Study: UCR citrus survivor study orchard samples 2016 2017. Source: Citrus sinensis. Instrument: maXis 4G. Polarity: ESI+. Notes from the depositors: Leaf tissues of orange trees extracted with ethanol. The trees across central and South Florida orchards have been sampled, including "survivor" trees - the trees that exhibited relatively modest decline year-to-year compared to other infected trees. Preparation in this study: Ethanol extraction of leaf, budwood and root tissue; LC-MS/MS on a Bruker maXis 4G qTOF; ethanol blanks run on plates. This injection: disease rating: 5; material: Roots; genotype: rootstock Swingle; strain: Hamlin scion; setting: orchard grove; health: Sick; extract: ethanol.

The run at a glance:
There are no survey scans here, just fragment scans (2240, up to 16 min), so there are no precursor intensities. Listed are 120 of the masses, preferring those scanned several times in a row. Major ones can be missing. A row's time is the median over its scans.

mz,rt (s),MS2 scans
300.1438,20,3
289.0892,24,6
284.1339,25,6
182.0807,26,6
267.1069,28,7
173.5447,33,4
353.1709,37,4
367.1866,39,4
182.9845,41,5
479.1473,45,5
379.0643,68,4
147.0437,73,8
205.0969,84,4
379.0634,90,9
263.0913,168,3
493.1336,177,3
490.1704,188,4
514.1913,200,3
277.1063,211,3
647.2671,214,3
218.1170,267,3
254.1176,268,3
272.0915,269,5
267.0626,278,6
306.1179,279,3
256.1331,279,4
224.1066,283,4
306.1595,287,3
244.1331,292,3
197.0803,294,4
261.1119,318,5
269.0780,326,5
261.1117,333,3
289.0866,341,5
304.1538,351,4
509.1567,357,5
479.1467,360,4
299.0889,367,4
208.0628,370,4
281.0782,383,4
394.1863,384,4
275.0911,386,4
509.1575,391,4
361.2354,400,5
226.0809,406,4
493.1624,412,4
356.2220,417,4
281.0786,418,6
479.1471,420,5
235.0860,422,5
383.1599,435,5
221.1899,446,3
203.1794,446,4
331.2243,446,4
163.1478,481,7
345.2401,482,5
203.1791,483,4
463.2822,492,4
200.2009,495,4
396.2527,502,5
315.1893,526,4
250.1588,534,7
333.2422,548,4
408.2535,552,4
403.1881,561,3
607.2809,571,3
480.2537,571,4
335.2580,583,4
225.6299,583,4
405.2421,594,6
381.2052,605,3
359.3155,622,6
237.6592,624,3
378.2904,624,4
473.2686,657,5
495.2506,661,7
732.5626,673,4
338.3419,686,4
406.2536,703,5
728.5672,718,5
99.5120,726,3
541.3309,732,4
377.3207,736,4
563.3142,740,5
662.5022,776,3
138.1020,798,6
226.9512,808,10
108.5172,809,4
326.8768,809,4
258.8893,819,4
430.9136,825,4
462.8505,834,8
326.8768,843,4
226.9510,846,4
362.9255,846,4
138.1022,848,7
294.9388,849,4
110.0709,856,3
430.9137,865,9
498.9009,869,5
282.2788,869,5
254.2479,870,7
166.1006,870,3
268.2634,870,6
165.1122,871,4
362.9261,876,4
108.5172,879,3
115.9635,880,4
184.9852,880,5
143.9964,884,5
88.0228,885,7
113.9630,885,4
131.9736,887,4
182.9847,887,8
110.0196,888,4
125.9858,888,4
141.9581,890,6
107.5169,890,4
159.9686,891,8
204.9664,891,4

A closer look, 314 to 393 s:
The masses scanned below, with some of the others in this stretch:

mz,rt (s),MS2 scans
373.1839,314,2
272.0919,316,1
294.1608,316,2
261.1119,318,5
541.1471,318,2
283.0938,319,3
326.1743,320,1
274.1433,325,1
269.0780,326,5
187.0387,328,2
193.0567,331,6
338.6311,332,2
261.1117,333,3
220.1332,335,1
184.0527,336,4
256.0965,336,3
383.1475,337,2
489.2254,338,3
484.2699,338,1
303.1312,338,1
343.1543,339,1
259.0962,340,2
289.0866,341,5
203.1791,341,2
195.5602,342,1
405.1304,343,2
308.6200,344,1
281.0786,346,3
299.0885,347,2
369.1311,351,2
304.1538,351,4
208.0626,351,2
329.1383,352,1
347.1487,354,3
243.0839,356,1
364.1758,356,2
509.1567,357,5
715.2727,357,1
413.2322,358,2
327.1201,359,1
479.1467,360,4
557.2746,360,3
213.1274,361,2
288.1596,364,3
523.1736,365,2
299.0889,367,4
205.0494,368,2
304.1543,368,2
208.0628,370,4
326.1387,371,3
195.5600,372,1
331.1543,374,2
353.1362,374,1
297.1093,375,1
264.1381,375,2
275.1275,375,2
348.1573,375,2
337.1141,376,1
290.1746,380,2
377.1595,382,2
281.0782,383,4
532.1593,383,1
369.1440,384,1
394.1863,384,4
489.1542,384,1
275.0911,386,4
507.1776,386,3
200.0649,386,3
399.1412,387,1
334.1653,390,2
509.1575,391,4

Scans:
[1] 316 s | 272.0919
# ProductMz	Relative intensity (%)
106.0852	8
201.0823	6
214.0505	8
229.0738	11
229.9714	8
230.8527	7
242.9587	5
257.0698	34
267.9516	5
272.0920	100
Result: Tentative composition C15H14NO4+. This scan alone may not settle the call.

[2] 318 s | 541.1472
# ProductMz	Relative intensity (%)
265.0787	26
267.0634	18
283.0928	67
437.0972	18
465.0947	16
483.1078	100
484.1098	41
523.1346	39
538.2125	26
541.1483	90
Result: Precursor loses H2O to 523.1346. Formula: undetermined. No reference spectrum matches.

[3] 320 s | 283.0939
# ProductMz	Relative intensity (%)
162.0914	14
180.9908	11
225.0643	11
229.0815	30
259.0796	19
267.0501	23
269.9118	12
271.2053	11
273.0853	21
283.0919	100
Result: Ion formula C15H16NaO4+; adduct and structure open. Another ion of the same compound would help confirm this.

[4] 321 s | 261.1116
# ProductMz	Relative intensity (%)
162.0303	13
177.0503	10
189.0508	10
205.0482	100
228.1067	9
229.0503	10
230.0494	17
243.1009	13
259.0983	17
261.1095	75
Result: Likely formula C15H16O4 ([M+H]+, ion C15H17O4+).
Peaks: m/z 205.0482 C11H9O4+ | m/z 243.1009 C15H15O3+ | m/z 261.1095 C15H17O4+ (precursor)

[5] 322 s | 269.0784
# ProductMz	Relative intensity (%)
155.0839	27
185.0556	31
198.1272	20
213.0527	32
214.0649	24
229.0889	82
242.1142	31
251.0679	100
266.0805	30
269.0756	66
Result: Tentative composition C14H14NaO4+. This scan alone may not settle the call. Much of the strong signal is not assigned to this ion.

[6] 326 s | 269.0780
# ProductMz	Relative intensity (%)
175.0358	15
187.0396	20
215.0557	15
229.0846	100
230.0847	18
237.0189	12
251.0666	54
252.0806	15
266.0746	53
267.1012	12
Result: Tentative composition C14H14NaO4+.
Peaks: m/z 175.0358 C8H8NaO3+ | m/z 187.0396 C11H7O3+ | m/z 251.0666 C14H12NaO3+

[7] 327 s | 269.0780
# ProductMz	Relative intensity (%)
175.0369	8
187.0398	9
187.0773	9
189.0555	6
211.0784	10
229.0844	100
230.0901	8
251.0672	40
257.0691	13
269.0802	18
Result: Tentative composition C14H14NaO4+.
Peaks: m/z 175.0369 C8H8NaO3+ | m/z 187.0398 C11H7O3+ | m/z 189.0555 C11H9O3+ | m/z 251.0672 C14H12NaO3+ | m/z 269.0802 C14H14NaO4+ (precursor)

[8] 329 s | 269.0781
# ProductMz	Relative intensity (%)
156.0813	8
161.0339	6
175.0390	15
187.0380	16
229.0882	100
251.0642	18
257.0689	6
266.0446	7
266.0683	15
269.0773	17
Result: Tentative composition C14H14NaO4+. This scan alone may not settle the call.

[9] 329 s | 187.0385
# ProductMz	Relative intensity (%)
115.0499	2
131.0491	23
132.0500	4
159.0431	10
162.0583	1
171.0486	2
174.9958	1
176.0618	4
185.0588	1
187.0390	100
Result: Likely formula C11H6O3 ([M+H]+, ion C11H7O3+). Likely class: Coumarins and derivatives. This scan alone may not settle the call.
Structure candidates for C11H6O3 [M+H]+, most likely first: angelicin, O=c1ccc2ccc3occc3c2o1 (0.18) | Pseudoisopsoralen, O=c1ccc2ccc3ccoc3c2o1 (0.09) | Psoralen, O=c1ccc2cc3ccoc3cc2o1 (0.07) | pyrano[3,2-b][1]benzofuran-2-one, O=c1ccc2oc3ccccc3c2o1 (0.07) | furo[2,3-f]chromen-9-one, O=c1ccoc2ccc3ccoc3c12 (0.06) | other (0.53)
Peaks: m/z 131.0491 C9H7O+ | m/z 159.0431 C10H7O2+ | m/z 187.0390 C11H7O3+ (precursor)

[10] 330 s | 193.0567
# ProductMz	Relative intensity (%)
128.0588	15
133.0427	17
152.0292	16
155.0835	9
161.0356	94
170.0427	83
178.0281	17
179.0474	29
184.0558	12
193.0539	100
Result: Probably not a sample metabolite as such: calcium adduct ion, CaC6H17O2S+.

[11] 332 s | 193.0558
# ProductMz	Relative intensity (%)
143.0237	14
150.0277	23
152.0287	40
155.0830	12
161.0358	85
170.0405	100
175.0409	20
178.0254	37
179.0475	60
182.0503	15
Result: Probably not a sample metabolite as such: calcium adduct ion, CaC6H17O2S+.

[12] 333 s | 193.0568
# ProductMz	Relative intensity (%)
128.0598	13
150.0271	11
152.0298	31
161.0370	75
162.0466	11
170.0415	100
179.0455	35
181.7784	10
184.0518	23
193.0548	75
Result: Probably not a sample metabolite as such: calcium adduct ion, CaC6H17O2S+.

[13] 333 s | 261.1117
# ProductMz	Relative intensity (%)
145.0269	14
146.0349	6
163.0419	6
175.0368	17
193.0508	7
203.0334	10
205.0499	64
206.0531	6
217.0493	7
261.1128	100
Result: Likely formula C15H16O4 ([M+H]+, ion C15H17O4+).
Peaks: m/z 145.0269 C9H5O2+ | m/z 193.0508 C10H9O4+ | m/z 203.0334 C11H7O4+ | m/z 205.0499 C11H9O4+ | m/z 217.0493 C12H9O4+ | m/z 261.1128 C15H17O4+ (precursor)

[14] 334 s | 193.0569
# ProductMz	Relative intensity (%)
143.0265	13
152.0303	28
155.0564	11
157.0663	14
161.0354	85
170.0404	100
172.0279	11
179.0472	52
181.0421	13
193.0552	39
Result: Probably not a sample metabolite as such: calcium adduct ion, CaC6H17O2S+.

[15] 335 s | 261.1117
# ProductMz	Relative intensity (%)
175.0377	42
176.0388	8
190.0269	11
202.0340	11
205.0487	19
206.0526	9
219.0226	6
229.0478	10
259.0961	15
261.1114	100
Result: Tentative composition C15H17O4+.

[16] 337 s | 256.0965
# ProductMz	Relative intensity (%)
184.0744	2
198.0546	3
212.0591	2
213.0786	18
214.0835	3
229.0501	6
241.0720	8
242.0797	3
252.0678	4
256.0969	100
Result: Tentative composition C15H14NO3+.
Peaks: m/z 198.0546 C12H8NO2+ | m/z 242.0797 C14H12NO3+ | m/z 256.0969 C15H14NO3+ (precursor)

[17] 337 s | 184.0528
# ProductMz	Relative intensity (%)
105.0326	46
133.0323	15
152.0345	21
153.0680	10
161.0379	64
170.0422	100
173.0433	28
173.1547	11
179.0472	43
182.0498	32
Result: Formula: undetermined. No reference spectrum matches.

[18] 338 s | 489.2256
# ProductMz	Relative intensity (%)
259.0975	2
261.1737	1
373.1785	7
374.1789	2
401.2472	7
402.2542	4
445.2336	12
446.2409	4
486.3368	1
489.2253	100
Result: Likely formula C28H34O6 ([M+Na]+, ion C28H34NaO6+).
Peaks: m/z 259.0975 C15H15O4+ | m/z 445.2336 C27H34NaO4+ | m/z 489.2253 C28H34NaO6+ (precursor)

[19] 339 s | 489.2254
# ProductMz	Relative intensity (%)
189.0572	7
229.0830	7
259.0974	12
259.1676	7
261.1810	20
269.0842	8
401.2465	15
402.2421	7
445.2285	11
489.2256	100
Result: Ion formula C28H34NaO6+; adduct and structure open. This scan alone may not settle the call.

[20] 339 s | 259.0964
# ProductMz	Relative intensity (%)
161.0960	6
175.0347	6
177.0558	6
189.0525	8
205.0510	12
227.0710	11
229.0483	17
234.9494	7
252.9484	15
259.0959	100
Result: Ion formula C15H15O4+; adduct and structure open.

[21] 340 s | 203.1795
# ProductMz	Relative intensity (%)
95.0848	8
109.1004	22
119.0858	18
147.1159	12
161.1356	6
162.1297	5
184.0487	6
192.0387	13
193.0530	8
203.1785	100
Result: Ion formula C15H23+; adduct and structure open.

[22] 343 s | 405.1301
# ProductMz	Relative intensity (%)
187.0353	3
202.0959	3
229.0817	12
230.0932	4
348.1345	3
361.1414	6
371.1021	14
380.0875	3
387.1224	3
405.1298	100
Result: Ion formula C22H22NaO6+; adduct and structure open. Another ion of the same compound would help confirm this.

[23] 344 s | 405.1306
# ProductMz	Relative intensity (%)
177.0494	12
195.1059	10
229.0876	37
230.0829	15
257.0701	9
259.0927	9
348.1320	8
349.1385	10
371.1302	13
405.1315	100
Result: Ion formula C22H22NaO6+; adduct and structure open. Another ion of the same compound would help confirm this.

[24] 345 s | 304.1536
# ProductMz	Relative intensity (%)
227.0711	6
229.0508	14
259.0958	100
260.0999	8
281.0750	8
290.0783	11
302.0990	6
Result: Tentative composition C17H22NO4+.
Peaks: m/z 227.0711 C14H11O3+ | m/z 259.0958 C15H15O4+

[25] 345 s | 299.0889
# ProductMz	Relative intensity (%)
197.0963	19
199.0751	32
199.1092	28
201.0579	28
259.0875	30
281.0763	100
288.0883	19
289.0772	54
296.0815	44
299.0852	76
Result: Precursor loses H2O to 281.0763. Formula: undetermined. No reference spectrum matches.

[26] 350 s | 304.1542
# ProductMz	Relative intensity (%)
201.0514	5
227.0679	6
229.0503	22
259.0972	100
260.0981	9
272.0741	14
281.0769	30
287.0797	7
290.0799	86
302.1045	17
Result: Tentative composition C17H22NO4+. Much of the strong signal is not assigned to this ion.

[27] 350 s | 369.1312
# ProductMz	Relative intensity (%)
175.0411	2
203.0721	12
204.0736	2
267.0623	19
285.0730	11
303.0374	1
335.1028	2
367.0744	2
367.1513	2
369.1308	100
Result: Likely formula C19H22O6 ([M+Na]+, ion C19H22NaO6+). This scan alone may not settle the call.
Structure candidates for C19H22O6 [M+Na]+, most likely first: CC(C)CC(=O)OC1c2c(ccc3ccc(=O)oc23)OC(C)(C)C1O (0.11) | CCC(C)C(=O)OC1c2c(ccc3ccc(=O)oc23)OC(C)(C)C1O (0.03) | other (0.86)

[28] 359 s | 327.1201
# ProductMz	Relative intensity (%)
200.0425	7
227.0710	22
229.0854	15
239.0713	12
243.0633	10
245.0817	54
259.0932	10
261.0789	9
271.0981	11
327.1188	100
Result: Tentative composition C19H19O5+. This scan alone may not settle the call.
Peaks: m/z 227.0710 C14H11O3+ | m/z 229.0854 C14H13O3+ | m/z 239.0713 C15H11O3+ | m/z 243.0633 C14H11O4+ | m/z 245.0817 C14H13O4+ | m/z 271.0981 C16H15O4+ | m/z 327.1188 C19H19O5+ (precursor)

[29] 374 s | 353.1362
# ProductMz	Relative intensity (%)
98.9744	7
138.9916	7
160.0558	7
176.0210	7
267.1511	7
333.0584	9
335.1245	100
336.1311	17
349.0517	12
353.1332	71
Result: Tentative composition C19H22NaO5+.
Peaks: m/z 335.1245 C19H20NaO4+ | m/z 353.1332 C19H22NaO5+ (precursor)

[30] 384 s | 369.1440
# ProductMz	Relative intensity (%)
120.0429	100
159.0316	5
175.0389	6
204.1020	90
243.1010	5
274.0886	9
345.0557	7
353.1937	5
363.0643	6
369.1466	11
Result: Likely formula C20H20N2O5 ([M+H]+, ion C20H21N2O5+).
Peaks: m/z 120.0429 C7H6NO+ | m/z 175.0389 C10H7O3+ | m/z 204.1020 C12H14NO2+ | m/z 243.1010 C15H15O3+ | m/z 369.1466 C20H21N2O5+ (precursor)

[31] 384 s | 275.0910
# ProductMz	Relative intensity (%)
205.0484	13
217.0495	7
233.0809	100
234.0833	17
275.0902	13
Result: Likely formula C15H14O5 ([M+H]+, ion C15H15O5+). This scan alone may not settle the call.
Peaks: m/z 205.0484 C11H9O4+ | m/z 217.0495 C12H9O4+ | m/z 233.0809 C13H13O4+ | m/z 275.0902 C15H15O5+ (precursor)

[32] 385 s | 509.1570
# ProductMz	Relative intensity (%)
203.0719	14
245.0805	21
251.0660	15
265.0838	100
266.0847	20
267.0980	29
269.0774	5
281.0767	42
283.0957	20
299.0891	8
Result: Likely formula C29H26O7 ([M+Na]+, ion C29H26NaO7+). This scan alone may not settle the call.
Peaks: m/z 245.0805 C14H13O4+ | m/z 251.0660 C14H12NaO3+ | m/z 267.0980 C15H16NaO3+ | m/z 269.0774 C14H14NaO4+ | m/z 281.0767 C15H14NaO4+

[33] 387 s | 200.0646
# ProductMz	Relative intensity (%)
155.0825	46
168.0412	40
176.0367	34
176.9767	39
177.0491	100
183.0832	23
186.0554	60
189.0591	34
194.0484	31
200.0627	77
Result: Formula: undetermined. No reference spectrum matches.

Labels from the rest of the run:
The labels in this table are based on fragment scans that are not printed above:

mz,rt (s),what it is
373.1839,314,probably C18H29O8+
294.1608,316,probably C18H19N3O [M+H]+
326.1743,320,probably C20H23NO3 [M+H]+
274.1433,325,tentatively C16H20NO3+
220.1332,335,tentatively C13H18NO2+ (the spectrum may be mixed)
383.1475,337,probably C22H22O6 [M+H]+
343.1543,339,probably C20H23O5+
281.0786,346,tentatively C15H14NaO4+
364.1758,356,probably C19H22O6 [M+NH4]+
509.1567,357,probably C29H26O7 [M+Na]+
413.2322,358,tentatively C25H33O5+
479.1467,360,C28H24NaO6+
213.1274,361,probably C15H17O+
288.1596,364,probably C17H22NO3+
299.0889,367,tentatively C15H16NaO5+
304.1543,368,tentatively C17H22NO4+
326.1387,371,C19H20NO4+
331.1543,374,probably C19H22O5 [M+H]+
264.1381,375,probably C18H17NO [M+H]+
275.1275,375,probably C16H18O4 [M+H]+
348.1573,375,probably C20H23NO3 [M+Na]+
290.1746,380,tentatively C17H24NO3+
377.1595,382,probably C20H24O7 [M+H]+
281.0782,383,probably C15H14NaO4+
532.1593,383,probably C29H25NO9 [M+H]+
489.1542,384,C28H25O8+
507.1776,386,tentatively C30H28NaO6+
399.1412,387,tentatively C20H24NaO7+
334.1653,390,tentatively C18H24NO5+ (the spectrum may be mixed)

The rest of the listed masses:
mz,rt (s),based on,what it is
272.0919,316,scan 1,tentatively C15H14NO4+
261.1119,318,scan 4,probably C15H16O4 [M+H]+
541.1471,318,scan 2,unassigned
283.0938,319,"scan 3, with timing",probably [M+Na]+ of the molecule that gives 261.1119 (C15H16O4)
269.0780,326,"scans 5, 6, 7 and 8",tentatively C14H14NaO4+ (the spectrum may be mixed)
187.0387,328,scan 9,probably C11H6O3 [M+H]+
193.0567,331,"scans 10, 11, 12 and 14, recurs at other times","probably a calcium adduct ion (perhaps background, or a peak's tail)"
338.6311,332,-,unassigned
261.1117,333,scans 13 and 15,probably C15H16O4 [M+H]+
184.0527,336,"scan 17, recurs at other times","unassigned (perhaps background, or a peak's tail)"
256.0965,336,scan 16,tentatively C15H14NO3+
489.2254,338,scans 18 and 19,probably C28H34O6 [M+Na]+
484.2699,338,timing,probably [M+NH4]+ of the molecule that gives 489.2254 (C28H34O6)
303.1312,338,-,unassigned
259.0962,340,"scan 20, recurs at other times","probably C15H15O4+ (perhaps background, or a peak's tail)"
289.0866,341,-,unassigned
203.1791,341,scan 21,probably C15H23+
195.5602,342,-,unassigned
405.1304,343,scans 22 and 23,probably C22H22NaO6+
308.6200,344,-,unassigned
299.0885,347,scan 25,unassigned
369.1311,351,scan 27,probably C19H22O6 [M+Na]+
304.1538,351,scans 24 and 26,tentatively C17H22NO4+
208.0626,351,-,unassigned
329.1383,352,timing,probably [M+H-H2O]+ of the molecule that gives 364.1758 (C19H22O6)
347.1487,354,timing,probably [M+H]+ of the molecule that gives 369.1311 (C19H22O6)
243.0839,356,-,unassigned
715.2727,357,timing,probably [2M+Na]+ of the molecule that gives 364.1758 (C19H22O6)
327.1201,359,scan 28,tentatively C19H19O5+
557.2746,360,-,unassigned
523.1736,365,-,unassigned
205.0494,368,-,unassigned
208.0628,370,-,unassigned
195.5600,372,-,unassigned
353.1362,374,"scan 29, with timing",probably [M+Na]+ of the molecule that gives 331.1543 (C19H22O5)
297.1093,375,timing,probably [M+Na]+ of the molecule that gives 275.1275 (C16H18O4)
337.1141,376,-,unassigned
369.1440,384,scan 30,probably C20H20N2O5 [M+H]+
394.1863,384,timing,probably [M+NH4]+ of the molecule that gives 377.1595 (C20H24O7)
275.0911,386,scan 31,probably C15H14O5 [M+H]+
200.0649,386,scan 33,unassigned
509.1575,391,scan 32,probably C29H26O7 [M+Na]+

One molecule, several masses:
- At 318 s, 2 masses probably come from one molecule, C15H16O4: 261.1119 [M+H]+ and 283.0938 [M+Na]+.
- At 338 s, 2 masses probably come from one molecule, C28H34O6: 489.2254 [M+Na]+ and 484.2699 [M+NH4]+.
- At 351 s, 2 masses probably come from one molecule, C19H22O6: 369.1311 [M+Na]+ and 347.1487 [M+H]+.
- At 356 s, 3 masses probably come from one molecule, C19H22O6: 364.1758 [M+NH4]+, 329.1383 [M+H-H2O]+ and 715.2727 [2M+Na]+.
- At 374 s, 2 masses probably come from one molecule, C19H22O5: 331.1543 [M+H]+ and 353.1362 [M+Na]+.
- At 375 s, 2 masses probably come from one molecule, C16H18O4: 275.1275 [M+H]+ and 297.1093 [M+Na]+.
- At 382 s, 2 masses probably come from one molecule, C20H24O7: 377.1595 [M+H]+ and 394.1863 [M+NH4]+.